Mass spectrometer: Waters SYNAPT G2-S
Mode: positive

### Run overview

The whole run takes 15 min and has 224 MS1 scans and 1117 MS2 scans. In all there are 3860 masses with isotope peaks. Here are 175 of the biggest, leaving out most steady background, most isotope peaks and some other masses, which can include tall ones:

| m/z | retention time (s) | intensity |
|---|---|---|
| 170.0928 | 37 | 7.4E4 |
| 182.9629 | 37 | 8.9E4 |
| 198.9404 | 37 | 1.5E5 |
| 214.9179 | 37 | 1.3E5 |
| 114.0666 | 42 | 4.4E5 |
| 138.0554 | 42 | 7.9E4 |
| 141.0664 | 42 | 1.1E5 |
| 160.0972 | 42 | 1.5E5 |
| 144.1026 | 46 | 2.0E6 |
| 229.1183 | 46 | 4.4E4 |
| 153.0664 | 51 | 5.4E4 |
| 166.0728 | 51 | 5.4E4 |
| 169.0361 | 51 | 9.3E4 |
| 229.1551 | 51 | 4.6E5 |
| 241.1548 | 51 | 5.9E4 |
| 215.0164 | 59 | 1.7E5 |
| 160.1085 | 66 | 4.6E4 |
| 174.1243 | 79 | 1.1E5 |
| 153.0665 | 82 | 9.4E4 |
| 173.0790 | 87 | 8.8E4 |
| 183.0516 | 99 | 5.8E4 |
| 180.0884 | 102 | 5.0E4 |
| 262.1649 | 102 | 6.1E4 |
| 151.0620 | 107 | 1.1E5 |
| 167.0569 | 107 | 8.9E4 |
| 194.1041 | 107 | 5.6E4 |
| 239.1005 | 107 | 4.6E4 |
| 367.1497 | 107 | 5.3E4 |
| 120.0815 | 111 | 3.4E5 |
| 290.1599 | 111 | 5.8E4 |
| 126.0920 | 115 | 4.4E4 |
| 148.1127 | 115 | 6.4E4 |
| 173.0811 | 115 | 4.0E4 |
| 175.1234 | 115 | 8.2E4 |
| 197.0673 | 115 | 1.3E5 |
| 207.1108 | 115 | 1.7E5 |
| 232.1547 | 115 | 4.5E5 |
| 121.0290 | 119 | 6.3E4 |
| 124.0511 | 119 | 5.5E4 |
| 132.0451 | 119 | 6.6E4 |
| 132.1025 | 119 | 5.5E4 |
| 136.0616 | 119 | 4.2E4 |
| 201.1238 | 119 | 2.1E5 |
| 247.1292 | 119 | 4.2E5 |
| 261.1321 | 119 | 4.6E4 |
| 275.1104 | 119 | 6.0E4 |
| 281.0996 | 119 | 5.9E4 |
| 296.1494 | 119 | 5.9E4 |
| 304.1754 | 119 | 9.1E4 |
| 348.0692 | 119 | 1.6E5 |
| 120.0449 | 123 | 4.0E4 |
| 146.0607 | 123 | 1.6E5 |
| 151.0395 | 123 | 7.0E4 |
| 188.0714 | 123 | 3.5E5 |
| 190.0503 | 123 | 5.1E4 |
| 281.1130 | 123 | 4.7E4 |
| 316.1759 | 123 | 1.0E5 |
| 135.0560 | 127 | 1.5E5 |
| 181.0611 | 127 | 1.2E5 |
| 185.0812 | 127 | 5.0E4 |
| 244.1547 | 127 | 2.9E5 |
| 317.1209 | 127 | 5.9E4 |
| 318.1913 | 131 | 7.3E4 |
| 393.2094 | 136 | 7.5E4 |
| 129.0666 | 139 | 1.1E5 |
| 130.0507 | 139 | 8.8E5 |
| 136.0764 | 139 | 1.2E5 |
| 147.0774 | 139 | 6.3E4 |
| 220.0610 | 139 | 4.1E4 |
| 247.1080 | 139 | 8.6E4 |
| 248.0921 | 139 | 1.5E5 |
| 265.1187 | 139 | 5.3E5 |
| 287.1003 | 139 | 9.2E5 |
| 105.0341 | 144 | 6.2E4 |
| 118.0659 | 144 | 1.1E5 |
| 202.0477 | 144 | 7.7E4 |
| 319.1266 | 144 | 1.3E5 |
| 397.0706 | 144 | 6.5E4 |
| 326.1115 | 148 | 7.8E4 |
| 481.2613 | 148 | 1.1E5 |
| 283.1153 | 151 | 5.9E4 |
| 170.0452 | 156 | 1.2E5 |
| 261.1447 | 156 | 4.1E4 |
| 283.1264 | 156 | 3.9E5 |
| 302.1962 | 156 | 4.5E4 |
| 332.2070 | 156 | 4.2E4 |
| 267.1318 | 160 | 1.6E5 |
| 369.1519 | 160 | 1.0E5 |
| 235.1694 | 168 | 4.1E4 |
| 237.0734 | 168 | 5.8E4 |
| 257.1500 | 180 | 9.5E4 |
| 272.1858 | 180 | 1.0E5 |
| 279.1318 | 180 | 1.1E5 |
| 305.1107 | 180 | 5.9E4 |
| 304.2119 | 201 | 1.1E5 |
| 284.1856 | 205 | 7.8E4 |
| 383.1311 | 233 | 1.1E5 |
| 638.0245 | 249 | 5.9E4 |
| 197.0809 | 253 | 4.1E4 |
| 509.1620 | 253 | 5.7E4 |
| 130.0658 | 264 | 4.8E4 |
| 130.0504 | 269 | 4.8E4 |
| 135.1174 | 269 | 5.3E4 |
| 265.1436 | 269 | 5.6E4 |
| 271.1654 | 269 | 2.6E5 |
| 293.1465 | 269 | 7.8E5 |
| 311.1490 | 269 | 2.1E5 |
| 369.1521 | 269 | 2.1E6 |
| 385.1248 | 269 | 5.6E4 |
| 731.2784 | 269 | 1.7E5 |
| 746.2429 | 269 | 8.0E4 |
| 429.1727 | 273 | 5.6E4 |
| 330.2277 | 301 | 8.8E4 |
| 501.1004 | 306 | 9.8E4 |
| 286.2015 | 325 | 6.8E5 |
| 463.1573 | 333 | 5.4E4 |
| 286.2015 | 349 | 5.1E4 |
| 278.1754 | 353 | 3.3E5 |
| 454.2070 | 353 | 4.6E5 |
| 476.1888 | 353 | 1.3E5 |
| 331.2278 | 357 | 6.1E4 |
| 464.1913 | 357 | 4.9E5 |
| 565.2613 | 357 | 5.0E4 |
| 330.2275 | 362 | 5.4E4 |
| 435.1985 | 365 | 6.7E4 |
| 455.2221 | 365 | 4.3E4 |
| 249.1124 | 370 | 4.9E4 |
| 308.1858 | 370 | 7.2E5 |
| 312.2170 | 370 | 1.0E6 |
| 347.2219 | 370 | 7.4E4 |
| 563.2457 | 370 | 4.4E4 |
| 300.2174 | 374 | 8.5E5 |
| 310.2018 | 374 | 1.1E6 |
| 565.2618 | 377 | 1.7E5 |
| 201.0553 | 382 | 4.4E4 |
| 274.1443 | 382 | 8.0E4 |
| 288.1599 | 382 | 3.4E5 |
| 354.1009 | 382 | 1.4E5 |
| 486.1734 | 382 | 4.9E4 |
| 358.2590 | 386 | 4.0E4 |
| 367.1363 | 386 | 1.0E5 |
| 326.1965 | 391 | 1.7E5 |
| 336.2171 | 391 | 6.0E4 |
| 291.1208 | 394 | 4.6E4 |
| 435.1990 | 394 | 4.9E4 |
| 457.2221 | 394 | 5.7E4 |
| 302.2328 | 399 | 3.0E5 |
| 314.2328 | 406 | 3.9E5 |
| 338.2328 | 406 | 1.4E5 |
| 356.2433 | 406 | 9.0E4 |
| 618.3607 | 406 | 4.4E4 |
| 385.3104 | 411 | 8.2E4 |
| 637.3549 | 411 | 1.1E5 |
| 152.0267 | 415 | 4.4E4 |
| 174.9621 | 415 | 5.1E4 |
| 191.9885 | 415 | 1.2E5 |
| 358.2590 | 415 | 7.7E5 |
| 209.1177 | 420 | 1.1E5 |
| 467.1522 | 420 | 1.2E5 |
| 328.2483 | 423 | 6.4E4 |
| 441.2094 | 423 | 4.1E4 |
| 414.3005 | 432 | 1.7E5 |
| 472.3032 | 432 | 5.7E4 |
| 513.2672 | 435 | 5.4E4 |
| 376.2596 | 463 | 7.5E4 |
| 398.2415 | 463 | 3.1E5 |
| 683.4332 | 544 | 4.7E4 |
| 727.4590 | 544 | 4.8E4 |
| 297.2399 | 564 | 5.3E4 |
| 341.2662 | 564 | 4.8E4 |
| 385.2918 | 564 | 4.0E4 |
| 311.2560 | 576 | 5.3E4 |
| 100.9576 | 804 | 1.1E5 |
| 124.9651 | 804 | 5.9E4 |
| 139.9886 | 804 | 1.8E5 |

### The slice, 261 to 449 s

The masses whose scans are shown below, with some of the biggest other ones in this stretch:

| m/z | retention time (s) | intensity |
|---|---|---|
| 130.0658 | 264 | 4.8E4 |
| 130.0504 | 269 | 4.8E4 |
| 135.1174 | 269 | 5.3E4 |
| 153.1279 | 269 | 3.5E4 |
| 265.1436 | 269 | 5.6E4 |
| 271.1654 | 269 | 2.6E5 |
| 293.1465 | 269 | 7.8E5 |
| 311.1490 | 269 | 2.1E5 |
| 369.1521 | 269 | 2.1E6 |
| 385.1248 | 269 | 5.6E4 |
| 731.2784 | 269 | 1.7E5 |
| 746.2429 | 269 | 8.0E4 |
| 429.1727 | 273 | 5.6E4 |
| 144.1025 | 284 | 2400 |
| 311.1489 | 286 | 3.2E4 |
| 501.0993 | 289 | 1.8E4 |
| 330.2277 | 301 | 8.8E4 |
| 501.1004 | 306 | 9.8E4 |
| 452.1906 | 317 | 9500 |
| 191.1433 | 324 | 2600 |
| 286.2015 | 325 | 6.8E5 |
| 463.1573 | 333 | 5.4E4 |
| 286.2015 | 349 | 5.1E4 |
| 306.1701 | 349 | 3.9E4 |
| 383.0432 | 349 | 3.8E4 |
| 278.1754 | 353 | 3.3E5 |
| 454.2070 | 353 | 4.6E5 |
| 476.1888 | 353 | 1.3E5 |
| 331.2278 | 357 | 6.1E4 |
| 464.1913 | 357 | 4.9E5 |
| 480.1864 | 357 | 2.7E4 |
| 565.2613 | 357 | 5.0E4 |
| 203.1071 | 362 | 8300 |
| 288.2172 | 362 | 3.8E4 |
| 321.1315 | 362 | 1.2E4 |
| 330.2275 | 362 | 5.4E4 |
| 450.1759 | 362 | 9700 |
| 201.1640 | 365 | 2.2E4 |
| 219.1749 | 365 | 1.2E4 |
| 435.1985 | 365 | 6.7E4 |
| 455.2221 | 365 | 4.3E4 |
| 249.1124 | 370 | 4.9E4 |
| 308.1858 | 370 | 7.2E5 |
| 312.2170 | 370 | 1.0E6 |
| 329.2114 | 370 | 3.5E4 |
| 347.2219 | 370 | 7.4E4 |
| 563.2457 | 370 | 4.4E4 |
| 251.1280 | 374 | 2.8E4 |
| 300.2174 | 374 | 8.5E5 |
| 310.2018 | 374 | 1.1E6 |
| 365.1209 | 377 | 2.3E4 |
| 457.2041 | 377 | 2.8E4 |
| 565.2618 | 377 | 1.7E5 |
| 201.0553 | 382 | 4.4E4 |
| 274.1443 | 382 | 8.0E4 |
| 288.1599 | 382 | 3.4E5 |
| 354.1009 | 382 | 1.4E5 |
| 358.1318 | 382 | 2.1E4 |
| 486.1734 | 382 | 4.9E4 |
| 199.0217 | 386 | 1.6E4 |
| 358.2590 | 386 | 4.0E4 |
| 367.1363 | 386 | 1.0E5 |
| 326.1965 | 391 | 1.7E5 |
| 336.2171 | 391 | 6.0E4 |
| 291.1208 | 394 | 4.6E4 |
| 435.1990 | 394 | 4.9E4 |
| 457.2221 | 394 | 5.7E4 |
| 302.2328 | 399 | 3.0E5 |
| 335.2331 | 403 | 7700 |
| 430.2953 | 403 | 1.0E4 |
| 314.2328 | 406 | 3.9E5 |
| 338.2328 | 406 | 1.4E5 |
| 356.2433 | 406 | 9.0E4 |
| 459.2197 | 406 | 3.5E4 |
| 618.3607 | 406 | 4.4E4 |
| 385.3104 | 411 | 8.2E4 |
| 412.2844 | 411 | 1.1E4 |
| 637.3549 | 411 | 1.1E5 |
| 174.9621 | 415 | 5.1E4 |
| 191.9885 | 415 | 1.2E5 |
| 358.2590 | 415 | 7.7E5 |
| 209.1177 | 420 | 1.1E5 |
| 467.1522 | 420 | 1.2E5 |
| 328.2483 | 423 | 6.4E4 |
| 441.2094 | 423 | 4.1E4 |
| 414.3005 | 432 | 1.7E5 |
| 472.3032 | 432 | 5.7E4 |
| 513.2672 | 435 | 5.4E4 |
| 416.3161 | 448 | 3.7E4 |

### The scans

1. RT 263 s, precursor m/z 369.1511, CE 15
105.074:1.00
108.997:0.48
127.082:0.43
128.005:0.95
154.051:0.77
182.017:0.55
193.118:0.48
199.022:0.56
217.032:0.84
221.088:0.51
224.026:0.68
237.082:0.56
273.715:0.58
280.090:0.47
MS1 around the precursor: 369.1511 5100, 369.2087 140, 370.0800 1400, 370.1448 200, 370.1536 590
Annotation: Ion formula probably C16H26NaO8+. A better scan would help confirm this. Much of the strong signal is not assigned to this ion.

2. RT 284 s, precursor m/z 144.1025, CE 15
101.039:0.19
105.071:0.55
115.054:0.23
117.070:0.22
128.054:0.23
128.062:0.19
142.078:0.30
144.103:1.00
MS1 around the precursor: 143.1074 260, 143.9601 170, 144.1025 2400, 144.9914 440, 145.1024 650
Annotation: Ion formula C7H14NO2+; adduct and structure open. A better scan would help confirm this. Much of the strong signal is not assigned to this ion.

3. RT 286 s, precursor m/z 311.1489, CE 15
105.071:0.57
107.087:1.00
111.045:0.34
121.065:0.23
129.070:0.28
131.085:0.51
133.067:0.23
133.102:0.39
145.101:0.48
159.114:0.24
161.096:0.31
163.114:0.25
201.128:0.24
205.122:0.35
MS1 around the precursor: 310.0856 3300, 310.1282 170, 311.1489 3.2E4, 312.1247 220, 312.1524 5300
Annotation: Likely formula C16H22O6 ([M+H]+, ion C16H23O6+).
Assigned peaks:
m/z 205.122 C13H17O2+
m/z 201.128 C14H17O+
m/z 161.096 C11H13O+
m/z 145.101 C11H13+
m/z 133.102 C10H13+
m/z 131.085 C10H11+
m/z 129.070 C10H9+
m/z 121.065 C8H9O+
m/z 111.045 C6H7O2+
m/z 107.087 C8H11+
m/z 105.071 C8H9+
Structure candidates for C16H22O6 [M+H]+, most likely first:
CC1CCC2C(C3CO3)C(=O)OC3OC4(C)CCC1C32OO4: 0.07
CC1=C(C(=O)O)OC2OC3(C)CCC4C(C)CCC1C24OO3: 0.06
none of these: 0.87

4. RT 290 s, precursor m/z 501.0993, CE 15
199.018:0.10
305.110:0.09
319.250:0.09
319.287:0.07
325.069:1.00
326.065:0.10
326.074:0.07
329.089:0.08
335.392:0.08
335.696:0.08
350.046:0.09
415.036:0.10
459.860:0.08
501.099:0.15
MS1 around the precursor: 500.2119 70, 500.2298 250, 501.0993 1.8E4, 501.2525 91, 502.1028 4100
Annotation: Ion formula probably C22H22NaO12+.
Assigned peaks:
m/z 501.099 C22H22NaO12+ precursor
m/z 329.089 C14H17O9+
m/z 325.069 C16H14NaO6+

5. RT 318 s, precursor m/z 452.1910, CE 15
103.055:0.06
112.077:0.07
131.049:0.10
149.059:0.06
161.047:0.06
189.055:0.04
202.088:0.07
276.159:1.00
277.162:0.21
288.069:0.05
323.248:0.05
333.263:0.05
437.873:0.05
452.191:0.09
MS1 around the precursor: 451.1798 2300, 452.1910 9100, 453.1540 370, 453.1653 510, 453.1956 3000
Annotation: Likely formula C22H29NO9 ([M+H]+, ion C22H30NO9+). A better scan would help confirm this.
Assigned peaks:
m/z 452.191 C22H30NO9+ precursor
m/z 288.069 C11H14NO8+
m/z 276.159 C16H22NO3+
m/z 189.055 C11H9O3+
m/z 149.059 C9H9O2+
m/z 131.049 C9H7O+
m/z 103.055 C8H7+

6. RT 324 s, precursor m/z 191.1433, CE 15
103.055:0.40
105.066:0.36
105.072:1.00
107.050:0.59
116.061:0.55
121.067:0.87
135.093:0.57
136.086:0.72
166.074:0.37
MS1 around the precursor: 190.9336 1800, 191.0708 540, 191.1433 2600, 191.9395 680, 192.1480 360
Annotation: Ion formula probably C13H19O+. The call may need more than this one scan. Much of the strong signal is not assigned to this ion. The spectrum may be mixed.

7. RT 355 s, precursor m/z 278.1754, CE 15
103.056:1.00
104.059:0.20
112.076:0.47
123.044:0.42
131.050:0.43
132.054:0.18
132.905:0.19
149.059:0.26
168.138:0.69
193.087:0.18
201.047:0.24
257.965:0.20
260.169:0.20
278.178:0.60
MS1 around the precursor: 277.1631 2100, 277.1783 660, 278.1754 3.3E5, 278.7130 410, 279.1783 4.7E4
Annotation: Likely formula C16H23NO3 ([M+H]+, ion C16H24NO3+).
Assigned peaks:
m/z 278.178 C16H24NO3+ precursor
m/z 193.087 C11H13O3+ (C5H11N lost)
m/z 168.138 C10H18NO+
m/z 149.059 C9H9O2+
m/z 131.050 C9H7O+
m/z 123.044 C7H7O2+
m/z 112.076 C6H10NO+
m/z 103.056 C8H7+
Structure candidates for C16H23NO3 [M+H]+, most likely first:
O=C(CCCCc1ccc(O)c(O)c1)N1CCCCC1: 0.34
none of these: 0.66

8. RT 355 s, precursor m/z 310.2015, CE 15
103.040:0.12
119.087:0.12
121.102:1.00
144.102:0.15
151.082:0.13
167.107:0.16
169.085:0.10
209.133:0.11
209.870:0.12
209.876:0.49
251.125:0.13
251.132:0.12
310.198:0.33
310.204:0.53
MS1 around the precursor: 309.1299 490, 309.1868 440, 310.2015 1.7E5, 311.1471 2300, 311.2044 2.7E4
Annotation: Ion formula probably C17H28NO4+.
Assigned peaks:
m/z 310.204 C17H28NO4+ precursor
m/z 310.198 C17H28NO4+ precursor
m/z 209.133 C16H17+
m/z 169.085 C9H13O3+
m/z 167.107 C10H15O2+
m/z 144.102 C7H14NO2+
m/z 121.102 C9H13+
m/z 103.040 C4H7O3+

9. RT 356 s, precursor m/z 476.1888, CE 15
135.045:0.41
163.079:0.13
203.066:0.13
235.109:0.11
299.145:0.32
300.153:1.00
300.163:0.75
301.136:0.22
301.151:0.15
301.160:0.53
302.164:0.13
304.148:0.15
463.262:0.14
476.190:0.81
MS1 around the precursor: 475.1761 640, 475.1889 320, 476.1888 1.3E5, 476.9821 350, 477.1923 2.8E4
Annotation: Likely formula C22H31NO9 ([M+Na]+, ion C22H31NNaO9+). This ion alone may not settle the call.
Assigned peaks:
m/z 476.190 C22H31NNaO9+ precursor
m/z 301.151 C11H25O9+
m/z 299.145 C13H24NaO6+
m/z 235.109 C15H16NaO+
m/z 203.066 C10H12NaO3+
m/z 135.045 C8H7O2+

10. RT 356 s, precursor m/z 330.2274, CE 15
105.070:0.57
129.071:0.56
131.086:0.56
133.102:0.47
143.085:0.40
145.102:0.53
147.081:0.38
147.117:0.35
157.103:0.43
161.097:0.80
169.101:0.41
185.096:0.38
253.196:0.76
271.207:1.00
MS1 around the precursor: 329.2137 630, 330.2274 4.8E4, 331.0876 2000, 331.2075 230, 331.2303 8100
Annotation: Ion formula probably C17H32NO5+. A better scan would help confirm this.
Assigned peaks:
m/z 169.101 C13H13+
m/z 161.097 C11H13O+
m/z 147.117 C11H15+
m/z 147.081 C10H11O+
m/z 145.102 C11H13+
m/z 143.085 C11H11+
m/z 133.102 C10H13+
m/z 131.086 C10H11+
m/z 129.071 C10H9+
m/z 105.070 C8H9+

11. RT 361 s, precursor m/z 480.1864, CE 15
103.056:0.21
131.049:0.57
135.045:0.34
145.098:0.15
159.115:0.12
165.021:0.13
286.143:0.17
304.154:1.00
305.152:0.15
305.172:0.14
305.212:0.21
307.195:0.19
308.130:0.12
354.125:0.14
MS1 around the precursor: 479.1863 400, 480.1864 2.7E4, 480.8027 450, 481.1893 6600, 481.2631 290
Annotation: Likely formula C23H29NO10 ([M+H]+, ion C23H30NO10+). A better scan would help confirm this.
Assigned peaks:
m/z 305.152 C21H21O2+
m/z 304.154 C17H22NO4+
m/z 286.143 C17H20NO3+
m/z 135.045 C8H7O2+
m/z 131.049 C9H7O+
m/z 103.056 C8H7+

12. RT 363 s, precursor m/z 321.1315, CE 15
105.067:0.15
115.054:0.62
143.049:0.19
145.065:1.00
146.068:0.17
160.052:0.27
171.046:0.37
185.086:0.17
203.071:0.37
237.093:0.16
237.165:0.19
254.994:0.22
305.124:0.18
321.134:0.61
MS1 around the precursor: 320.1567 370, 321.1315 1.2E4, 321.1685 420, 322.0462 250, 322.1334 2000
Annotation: Ion formula probably C15H22NaO6+. This ion alone may not settle the call.
Assigned peaks:
m/z 321.134 C15H22NaO6+ precursor
m/z 203.071 C12H11O3+
m/z 145.065 C10H9O+
m/z 143.049 C10H7O+
m/z 115.054 C9H7+

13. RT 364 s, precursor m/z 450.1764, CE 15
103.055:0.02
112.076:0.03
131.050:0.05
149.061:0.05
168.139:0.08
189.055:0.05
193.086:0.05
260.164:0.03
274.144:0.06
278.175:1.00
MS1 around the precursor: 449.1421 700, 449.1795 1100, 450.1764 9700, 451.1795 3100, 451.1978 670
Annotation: Ion formula probably C22H28NO9+. A better scan would help confirm this.
Assigned peaks:
m/z 278.175 C16H24NO3+
m/z 274.144 C16H20NO3+
m/z 193.086 C11H13O3+
m/z 189.055 C11H9O3+
m/z 168.139 C10H18NO+
m/z 149.061 C9H9O2+
m/z 131.050 C9H7O+

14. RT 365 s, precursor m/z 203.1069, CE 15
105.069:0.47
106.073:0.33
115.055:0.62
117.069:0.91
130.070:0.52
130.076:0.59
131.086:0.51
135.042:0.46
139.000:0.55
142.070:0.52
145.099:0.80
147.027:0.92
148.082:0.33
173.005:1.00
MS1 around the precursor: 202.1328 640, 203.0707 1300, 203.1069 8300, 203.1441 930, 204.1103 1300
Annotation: Ion formula probably C13H15O2+. Much of the strong signal is not assigned to this ion.

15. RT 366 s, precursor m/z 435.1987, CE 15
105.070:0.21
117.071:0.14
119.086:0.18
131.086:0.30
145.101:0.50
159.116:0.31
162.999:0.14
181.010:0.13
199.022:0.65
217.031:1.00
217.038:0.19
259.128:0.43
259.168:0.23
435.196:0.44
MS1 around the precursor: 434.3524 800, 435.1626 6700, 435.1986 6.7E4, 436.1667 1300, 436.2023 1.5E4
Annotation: Ion formula probably C21H32NaO8+.
Assigned peaks:
m/z 435.196 C21H32NaO8+ precursor
m/z 259.168 C15H24NaO2+
m/z 217.031 C6H10NaO7+
m/z 199.022 C6H8NaO6+
m/z 181.010 C6H6NaO5+
m/z 145.101 C11H13+
m/z 131.086 C10H11+
m/z 119.086 C9H11+
m/z 117.071 C9H9+
m/z 105.070 C8H9+

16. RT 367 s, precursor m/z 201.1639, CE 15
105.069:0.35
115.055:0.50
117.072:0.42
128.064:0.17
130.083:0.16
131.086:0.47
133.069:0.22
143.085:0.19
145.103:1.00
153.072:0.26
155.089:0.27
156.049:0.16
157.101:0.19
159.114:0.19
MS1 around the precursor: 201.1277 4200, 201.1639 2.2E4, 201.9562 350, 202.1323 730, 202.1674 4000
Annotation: Ion formula C15H21+; adduct and structure open. Much of the strong signal is not assigned to this ion.

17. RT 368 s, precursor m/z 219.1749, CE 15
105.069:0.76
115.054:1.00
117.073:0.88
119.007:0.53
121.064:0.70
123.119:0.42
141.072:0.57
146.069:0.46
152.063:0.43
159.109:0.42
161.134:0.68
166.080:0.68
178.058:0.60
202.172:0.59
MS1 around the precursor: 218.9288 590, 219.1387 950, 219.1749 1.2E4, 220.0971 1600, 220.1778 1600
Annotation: Ion formula probably C15H23O+. Much of the strong signal is not assigned to this ion.

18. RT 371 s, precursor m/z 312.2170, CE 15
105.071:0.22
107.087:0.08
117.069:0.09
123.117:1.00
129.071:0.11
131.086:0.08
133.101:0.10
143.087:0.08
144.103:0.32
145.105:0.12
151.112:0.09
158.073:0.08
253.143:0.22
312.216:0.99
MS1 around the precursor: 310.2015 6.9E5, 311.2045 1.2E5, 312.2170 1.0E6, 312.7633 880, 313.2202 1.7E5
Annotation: Likely formula C17H29NO4 ([M+H]+, ion C17H30NO4+).
Assigned peaks:
m/z 312.216 C17H30NO4+ precursor
m/z 253.143 C14H21O4+ (C3H9N lost)
m/z 151.112 C10H15O+
m/z 144.103 C7H14NO2+
m/z 133.101 C10H13+
m/z 131.086 C10H11+
m/z 129.071 C10H9+
m/z 123.117 C9H15+
m/z 117.069 C9H9+
m/z 107.087 C8H11+
m/z 105.071 C8H9+

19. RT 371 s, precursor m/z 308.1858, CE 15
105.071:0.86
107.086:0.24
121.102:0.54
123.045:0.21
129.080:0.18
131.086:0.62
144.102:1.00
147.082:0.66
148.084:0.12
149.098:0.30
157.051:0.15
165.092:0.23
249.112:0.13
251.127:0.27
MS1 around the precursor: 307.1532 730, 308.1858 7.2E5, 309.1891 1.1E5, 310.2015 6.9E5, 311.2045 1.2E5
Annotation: Likely formula C17H25NO4 ([M+H]+, ion C17H26NO4+).
Assigned peaks:
m/z 251.127 C14H19O4+ (C3H7N lost)
m/z 249.112 C14H17O4+ (C3H9N lost)
m/z 165.092 C10H13O2+
m/z 149.098 C10H13O+
m/z 147.082 C10H11O+
m/z 144.102 C7H14NO2+
m/z 131.086 C10H11+
m/z 123.045 C7H7O2+
m/z 121.102 C9H13+
m/z 107.086 C8H11+
m/z 105.071 C8H9+

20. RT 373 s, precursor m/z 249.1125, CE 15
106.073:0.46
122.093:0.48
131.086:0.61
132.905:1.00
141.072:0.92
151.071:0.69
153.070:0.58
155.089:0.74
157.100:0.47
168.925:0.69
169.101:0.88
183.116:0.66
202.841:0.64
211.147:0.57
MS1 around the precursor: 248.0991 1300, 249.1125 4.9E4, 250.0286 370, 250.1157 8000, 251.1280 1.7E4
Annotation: Elutes with scan 19, whose fragments include this mass, so it may be a piece broken off in the ion source. Without that clue: Ion formula probably C14H17O4+. Much of the strong signal is not assigned to this ion.

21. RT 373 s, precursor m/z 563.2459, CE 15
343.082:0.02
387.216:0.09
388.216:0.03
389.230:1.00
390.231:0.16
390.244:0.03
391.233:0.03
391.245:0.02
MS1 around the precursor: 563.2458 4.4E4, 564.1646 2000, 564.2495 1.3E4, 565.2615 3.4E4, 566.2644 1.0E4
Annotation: Ion formula probably C27H40NaO11+.
Structure candidates for C27H40O11 [M+Na]+, most likely first:
Tetrahydroaldosterone-3-glucuronide, CC12CCC(OC3OC(C(=O)O)C(O)C(O)C3O)CC1CCC1C2C2CC3(C(O)O2)C(C(=O)CO)CCC13: 0.04
CC12CCC(O)CC1CCC1C2C(=O)CC2(C)C1CCC2(O)C(=O)COC1OC(C(=O)O)C(O)C(O)C1O: 0.03
CC12CCC(OC3OC(C(=O)O)C(O)C(O)C3O)CC1CCC1C2C(=O)CC2(C)C1CCC2(O)C(=O)CO: 0.03
none of these: 0.90

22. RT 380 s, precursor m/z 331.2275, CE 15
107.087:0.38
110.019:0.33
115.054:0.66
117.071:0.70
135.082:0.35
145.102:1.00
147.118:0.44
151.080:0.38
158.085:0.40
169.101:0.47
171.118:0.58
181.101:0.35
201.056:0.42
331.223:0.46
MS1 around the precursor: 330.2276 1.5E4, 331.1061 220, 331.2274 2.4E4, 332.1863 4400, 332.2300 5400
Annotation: Ion formula probably C21H31O3+.
Assigned peaks:
m/z 181.101 C14H13+
m/z 171.118 C13H15+
m/z 169.101 C13H13+
m/z 147.118 C11H15+
m/z 145.102 C11H13+
m/z 117.071 C9H9+
m/z 115.054 C9H7+
m/z 107.087 C8H11+
Structure candidates for C21H30O3 [M+H]+, most likely first:
Bezisterim, C#CC1(O)CCC2C3C(O)C=C4CC(O)CCC4(C)C3CCC21C: 0.24
C#CC1(O)CCC2C3CC4OC45CC(O)CCC5(C)C3CCC21C: 0.03
C#CCC12CCC3C(C(O)C=C4CC(O)CCC43C)C1CCC2O: 0.03
none of these: 0.70

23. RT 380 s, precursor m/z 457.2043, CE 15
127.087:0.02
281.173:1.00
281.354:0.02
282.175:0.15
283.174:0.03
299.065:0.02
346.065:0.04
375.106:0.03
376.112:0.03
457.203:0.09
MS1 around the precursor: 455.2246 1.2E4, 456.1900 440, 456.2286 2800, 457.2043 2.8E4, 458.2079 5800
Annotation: Likely metal adduct ion.

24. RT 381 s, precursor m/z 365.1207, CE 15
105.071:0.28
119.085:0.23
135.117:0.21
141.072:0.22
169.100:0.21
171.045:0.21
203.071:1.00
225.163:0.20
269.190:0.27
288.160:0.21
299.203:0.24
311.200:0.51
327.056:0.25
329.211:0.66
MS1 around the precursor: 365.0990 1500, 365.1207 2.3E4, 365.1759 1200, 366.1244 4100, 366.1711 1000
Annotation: Fragments with one fitting formula: 135.117 C10H15+, 119.085 C9H11+, 105.071 C8H9+.

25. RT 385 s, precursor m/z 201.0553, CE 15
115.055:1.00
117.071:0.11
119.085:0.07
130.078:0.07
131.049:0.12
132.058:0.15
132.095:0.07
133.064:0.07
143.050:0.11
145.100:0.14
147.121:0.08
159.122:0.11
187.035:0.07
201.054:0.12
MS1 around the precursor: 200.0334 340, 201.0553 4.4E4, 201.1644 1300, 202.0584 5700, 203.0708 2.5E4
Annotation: Ion formula probably C12H9O3+.
Assigned peaks:
m/z 201.054 C12H9O3+ precursor
m/z 143.050 C10H7O+ (C2H2O2 lost)
m/z 131.049 C9H7O+ (C3H2O2 lost)
m/z 117.071 C9H9+ (C3O3 lost)
m/z 115.055 C9H7+ (C3H2O3 lost)

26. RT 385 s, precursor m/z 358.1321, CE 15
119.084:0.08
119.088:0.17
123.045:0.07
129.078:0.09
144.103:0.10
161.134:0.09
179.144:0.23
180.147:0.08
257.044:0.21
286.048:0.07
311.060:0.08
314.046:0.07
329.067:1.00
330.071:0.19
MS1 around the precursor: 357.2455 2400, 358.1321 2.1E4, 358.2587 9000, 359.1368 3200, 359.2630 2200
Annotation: Fragments with one fitting formula: 144.103 C7H14NO2+.

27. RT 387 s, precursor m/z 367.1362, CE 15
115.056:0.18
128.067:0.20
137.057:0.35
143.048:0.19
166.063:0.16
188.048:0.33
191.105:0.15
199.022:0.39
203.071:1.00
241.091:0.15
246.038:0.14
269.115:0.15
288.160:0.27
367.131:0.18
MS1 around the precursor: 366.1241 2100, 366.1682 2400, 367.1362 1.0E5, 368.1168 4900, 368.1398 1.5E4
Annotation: Mass differences fit C6H8O6 to 191.105.

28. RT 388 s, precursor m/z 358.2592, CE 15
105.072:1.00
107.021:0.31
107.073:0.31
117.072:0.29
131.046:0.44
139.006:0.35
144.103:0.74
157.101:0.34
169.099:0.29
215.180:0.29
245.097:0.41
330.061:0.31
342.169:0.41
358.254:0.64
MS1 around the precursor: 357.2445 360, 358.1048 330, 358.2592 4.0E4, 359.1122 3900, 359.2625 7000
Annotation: Not annotated.

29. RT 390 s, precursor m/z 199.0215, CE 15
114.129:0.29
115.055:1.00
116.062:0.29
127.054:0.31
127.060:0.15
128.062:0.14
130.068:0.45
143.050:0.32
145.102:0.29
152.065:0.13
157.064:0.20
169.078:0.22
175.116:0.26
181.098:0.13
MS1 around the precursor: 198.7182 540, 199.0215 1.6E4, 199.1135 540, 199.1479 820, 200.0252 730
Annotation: Fragments with one fitting formula: 127.054 C10H7+.

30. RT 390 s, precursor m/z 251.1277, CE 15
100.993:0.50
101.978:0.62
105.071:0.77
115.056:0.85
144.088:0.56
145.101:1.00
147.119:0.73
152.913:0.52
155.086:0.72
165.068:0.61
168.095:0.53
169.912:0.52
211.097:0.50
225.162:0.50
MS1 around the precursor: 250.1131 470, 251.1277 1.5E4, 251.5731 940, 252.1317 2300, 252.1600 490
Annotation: This mass peaks at the same time as that of scan 19, which has this ion among its fragments, so it may be a piece formed before the scan. From this scan alone: Ion formula C14H19O4+; adduct and structure open. Much of the strong signal is not assigned to this ion.

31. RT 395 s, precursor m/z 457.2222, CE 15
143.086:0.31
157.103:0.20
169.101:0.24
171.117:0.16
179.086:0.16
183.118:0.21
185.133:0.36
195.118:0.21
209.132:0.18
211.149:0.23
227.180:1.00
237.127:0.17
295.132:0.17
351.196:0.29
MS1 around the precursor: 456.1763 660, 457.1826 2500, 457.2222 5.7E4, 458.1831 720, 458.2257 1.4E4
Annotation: Tentative formulas, best first: C26H33O7+ 0.63. The first would be C26H32O7 as [M+H]+. If C26H33O7+: assigned product ions: 351.196 C23H27O3+, 295.132 C19H19O3+, 237.127 C17H17O+, 227.180 C17H23+, 211.149 C16H19+, 209.132 C16H17+, 195.118 C15H15+, 185.133 C14H17+, 183.118 C14H15+, 179.086 C14H11+, 171.117 C13H15+, 169.101 C13H13+, 143.086 C11H11+.

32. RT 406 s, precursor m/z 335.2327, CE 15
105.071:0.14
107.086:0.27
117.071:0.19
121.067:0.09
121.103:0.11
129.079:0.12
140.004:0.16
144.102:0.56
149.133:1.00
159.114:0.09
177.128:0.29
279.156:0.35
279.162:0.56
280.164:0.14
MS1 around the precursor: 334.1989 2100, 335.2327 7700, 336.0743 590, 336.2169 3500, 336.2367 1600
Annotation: Ion formula probably C19H31N2O3+.
Assigned peaks:
m/z 177.128 C12H17O+
m/z 159.114 C7H15N2O2+
m/z 149.133 C11H17+
m/z 144.102 C7H14NO2+
m/z 121.103 C9H13+
m/z 117.071 C9H9+
m/z 107.086 C8H11+
m/z 105.071 C8H9+

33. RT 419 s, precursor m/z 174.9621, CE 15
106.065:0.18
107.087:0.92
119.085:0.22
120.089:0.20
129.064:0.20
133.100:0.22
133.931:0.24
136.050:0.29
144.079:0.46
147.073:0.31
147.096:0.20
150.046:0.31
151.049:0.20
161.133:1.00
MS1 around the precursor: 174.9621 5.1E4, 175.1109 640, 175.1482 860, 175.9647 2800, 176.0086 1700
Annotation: Unknown.

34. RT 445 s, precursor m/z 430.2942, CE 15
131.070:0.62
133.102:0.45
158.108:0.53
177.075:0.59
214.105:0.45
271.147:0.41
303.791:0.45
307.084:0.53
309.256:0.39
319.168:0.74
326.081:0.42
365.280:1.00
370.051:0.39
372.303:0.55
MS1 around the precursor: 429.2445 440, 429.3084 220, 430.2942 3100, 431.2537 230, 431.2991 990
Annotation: Ion formula C26H40NO4+; adduct and structure open. A better scan would help confirm this. Much of the strong signal is not assigned to this ion.

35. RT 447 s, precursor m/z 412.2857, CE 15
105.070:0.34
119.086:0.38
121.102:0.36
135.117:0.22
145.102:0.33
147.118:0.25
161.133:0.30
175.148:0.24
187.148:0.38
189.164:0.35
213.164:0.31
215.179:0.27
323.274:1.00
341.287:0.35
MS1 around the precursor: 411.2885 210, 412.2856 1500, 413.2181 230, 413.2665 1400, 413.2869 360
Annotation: Ion formula probably C26H38NO3+. A better scan would help confirm this.
Assigned peaks:
m/z 341.287 C24H37O+ (C2HNO2 lost)
m/z 323.274 C24H35+ (C2H3NO3 lost)
m/z 215.179 C16H23+
m/z 213.164 C16H21+
m/z 189.164 C14H21+
m/z 187.148 C14H19+
m/z 175.148 C13H19+
m/z 161.133 C12H17+
m/z 147.118 C11H15+
m/z 145.102 C11H13+
m/z 135.117 C10H15+
m/z 121.102 C9H13+
m/z 119.086 C9H11+
m/z 105.070 C8H9+

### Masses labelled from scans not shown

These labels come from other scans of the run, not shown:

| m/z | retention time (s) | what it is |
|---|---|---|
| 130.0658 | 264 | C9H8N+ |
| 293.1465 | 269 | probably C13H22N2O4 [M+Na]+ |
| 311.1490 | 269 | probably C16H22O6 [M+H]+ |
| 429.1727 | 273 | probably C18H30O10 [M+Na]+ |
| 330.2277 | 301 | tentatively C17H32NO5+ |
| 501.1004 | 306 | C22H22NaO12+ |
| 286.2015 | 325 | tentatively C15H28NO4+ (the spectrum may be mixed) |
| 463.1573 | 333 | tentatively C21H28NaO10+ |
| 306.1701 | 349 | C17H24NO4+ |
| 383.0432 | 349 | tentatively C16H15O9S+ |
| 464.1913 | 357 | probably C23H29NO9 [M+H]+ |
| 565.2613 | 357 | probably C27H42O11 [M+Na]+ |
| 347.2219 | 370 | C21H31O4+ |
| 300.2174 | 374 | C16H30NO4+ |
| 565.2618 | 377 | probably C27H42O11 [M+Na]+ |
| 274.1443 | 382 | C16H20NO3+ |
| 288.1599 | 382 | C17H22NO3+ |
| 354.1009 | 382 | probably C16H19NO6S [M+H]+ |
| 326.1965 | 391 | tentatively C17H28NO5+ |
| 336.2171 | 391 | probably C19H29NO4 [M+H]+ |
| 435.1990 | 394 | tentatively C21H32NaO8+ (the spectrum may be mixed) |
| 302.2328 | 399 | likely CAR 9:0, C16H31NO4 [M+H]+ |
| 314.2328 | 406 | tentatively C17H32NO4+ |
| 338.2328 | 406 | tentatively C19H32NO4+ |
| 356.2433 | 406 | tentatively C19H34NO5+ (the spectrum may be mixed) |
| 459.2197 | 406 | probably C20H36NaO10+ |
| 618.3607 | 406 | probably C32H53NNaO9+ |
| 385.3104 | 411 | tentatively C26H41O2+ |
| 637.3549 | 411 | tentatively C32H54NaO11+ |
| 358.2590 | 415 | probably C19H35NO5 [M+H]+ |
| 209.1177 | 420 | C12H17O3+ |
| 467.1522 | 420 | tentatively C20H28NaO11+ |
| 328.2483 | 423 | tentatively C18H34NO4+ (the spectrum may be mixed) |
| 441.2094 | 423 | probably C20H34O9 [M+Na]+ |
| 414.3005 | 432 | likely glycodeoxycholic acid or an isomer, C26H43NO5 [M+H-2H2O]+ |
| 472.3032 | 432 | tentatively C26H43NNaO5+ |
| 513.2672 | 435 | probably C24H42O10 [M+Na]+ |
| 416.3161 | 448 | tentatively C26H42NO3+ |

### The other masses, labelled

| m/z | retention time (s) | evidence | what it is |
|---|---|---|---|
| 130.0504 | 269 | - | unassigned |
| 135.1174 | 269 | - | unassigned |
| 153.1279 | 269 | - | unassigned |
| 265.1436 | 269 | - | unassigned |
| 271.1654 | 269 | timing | probably [M+H]+ of the molecule that gives 293.1465 (C13H22N2O4) |
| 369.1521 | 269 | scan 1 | tentatively C16H26NaO8+ (the spectrum may be mixed) |
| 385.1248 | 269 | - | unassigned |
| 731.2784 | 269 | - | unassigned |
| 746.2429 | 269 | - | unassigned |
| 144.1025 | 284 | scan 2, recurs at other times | probably C7H14NO2+ (the spectrum may be mixed) (perhaps background, or a peak's tail) |
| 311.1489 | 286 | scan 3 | probably C16H22O6 [M+H]+ |
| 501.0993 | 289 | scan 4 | tentatively C22H22NaO12+ |
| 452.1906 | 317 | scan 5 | probably C22H29NO9 [M+H]+ |
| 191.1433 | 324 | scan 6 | tentatively C13H19O+ (the spectrum may be mixed) |
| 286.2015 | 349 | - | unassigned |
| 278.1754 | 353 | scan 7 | probably C16H23NO3 [M+H]+ |
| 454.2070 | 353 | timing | probably [M+H]+ of the molecule that gives 476.1888 (C22H31NO9) |
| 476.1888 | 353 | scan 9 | probably C22H31NO9 [M+Na]+ |
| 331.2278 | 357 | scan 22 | tentatively C21H31O3+ |
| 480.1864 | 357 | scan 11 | probably C23H29NO10 [M+H]+ |
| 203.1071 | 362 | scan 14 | tentatively C13H15O2+ (the spectrum may be mixed) |
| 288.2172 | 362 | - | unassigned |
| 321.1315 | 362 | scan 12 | tentatively C15H22NaO6+ |
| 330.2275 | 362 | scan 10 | tentatively C17H32NO5+ |
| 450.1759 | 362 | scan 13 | tentatively C22H28NO9+ |
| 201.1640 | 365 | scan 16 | probably C15H21+ (the spectrum may be mixed) |
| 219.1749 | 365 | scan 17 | tentatively C15H23O+ (the spectrum may be mixed) |
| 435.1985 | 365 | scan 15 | tentatively C21H32NaO8+ |
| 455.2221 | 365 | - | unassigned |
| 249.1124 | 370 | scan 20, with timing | C14H17O4+, probably an in-source fragment of the molecule that gives 308.1858 (C17H25NO4) |
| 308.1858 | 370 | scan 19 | probably C17H25NO4 [M+H]+ |
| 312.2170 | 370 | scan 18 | probably C17H29NO4 [M+H]+ |
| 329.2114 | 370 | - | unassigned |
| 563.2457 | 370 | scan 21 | tentatively C27H40NaO11+ |
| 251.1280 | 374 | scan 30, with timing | C14H19O4+, probably an in-source fragment of the molecule that gives 308.1858 (C17H25NO4) |
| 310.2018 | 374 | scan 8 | tentatively C17H28NO4+ |
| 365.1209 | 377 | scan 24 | unassigned |
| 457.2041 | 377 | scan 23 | probably a metal adduct ion |
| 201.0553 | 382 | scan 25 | tentatively C12H9O3+ |
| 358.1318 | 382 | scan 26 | unassigned |
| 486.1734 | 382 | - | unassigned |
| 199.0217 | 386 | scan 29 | unassigned |
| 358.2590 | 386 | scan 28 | unassigned |
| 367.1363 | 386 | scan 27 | unassigned |
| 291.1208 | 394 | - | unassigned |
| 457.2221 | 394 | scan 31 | unassigned |
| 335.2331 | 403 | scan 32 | tentatively C19H31N2O3+ |
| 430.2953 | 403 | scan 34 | probably C26H40NO4+ (the spectrum may be mixed) |
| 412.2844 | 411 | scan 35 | tentatively C26H38NO3+ |
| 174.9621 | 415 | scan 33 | unassigned |
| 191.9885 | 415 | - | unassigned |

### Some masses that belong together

- At 269 s, 2 masses probably come from one molecule, C13H22N2O4: 293.1465 [M+Na]+ and 271.1654 [M+H]+.
- At 353 s, 2 masses probably come from one molecule, C22H31NO9: 476.1888 [M+Na]+ and 454.2070 [M+H]+.
- At 370 s, 3 masses probably come from one molecule, C17H25NO4: 308.1858 [M+H]+, 249.1124 fragment and 251.1280 fragment.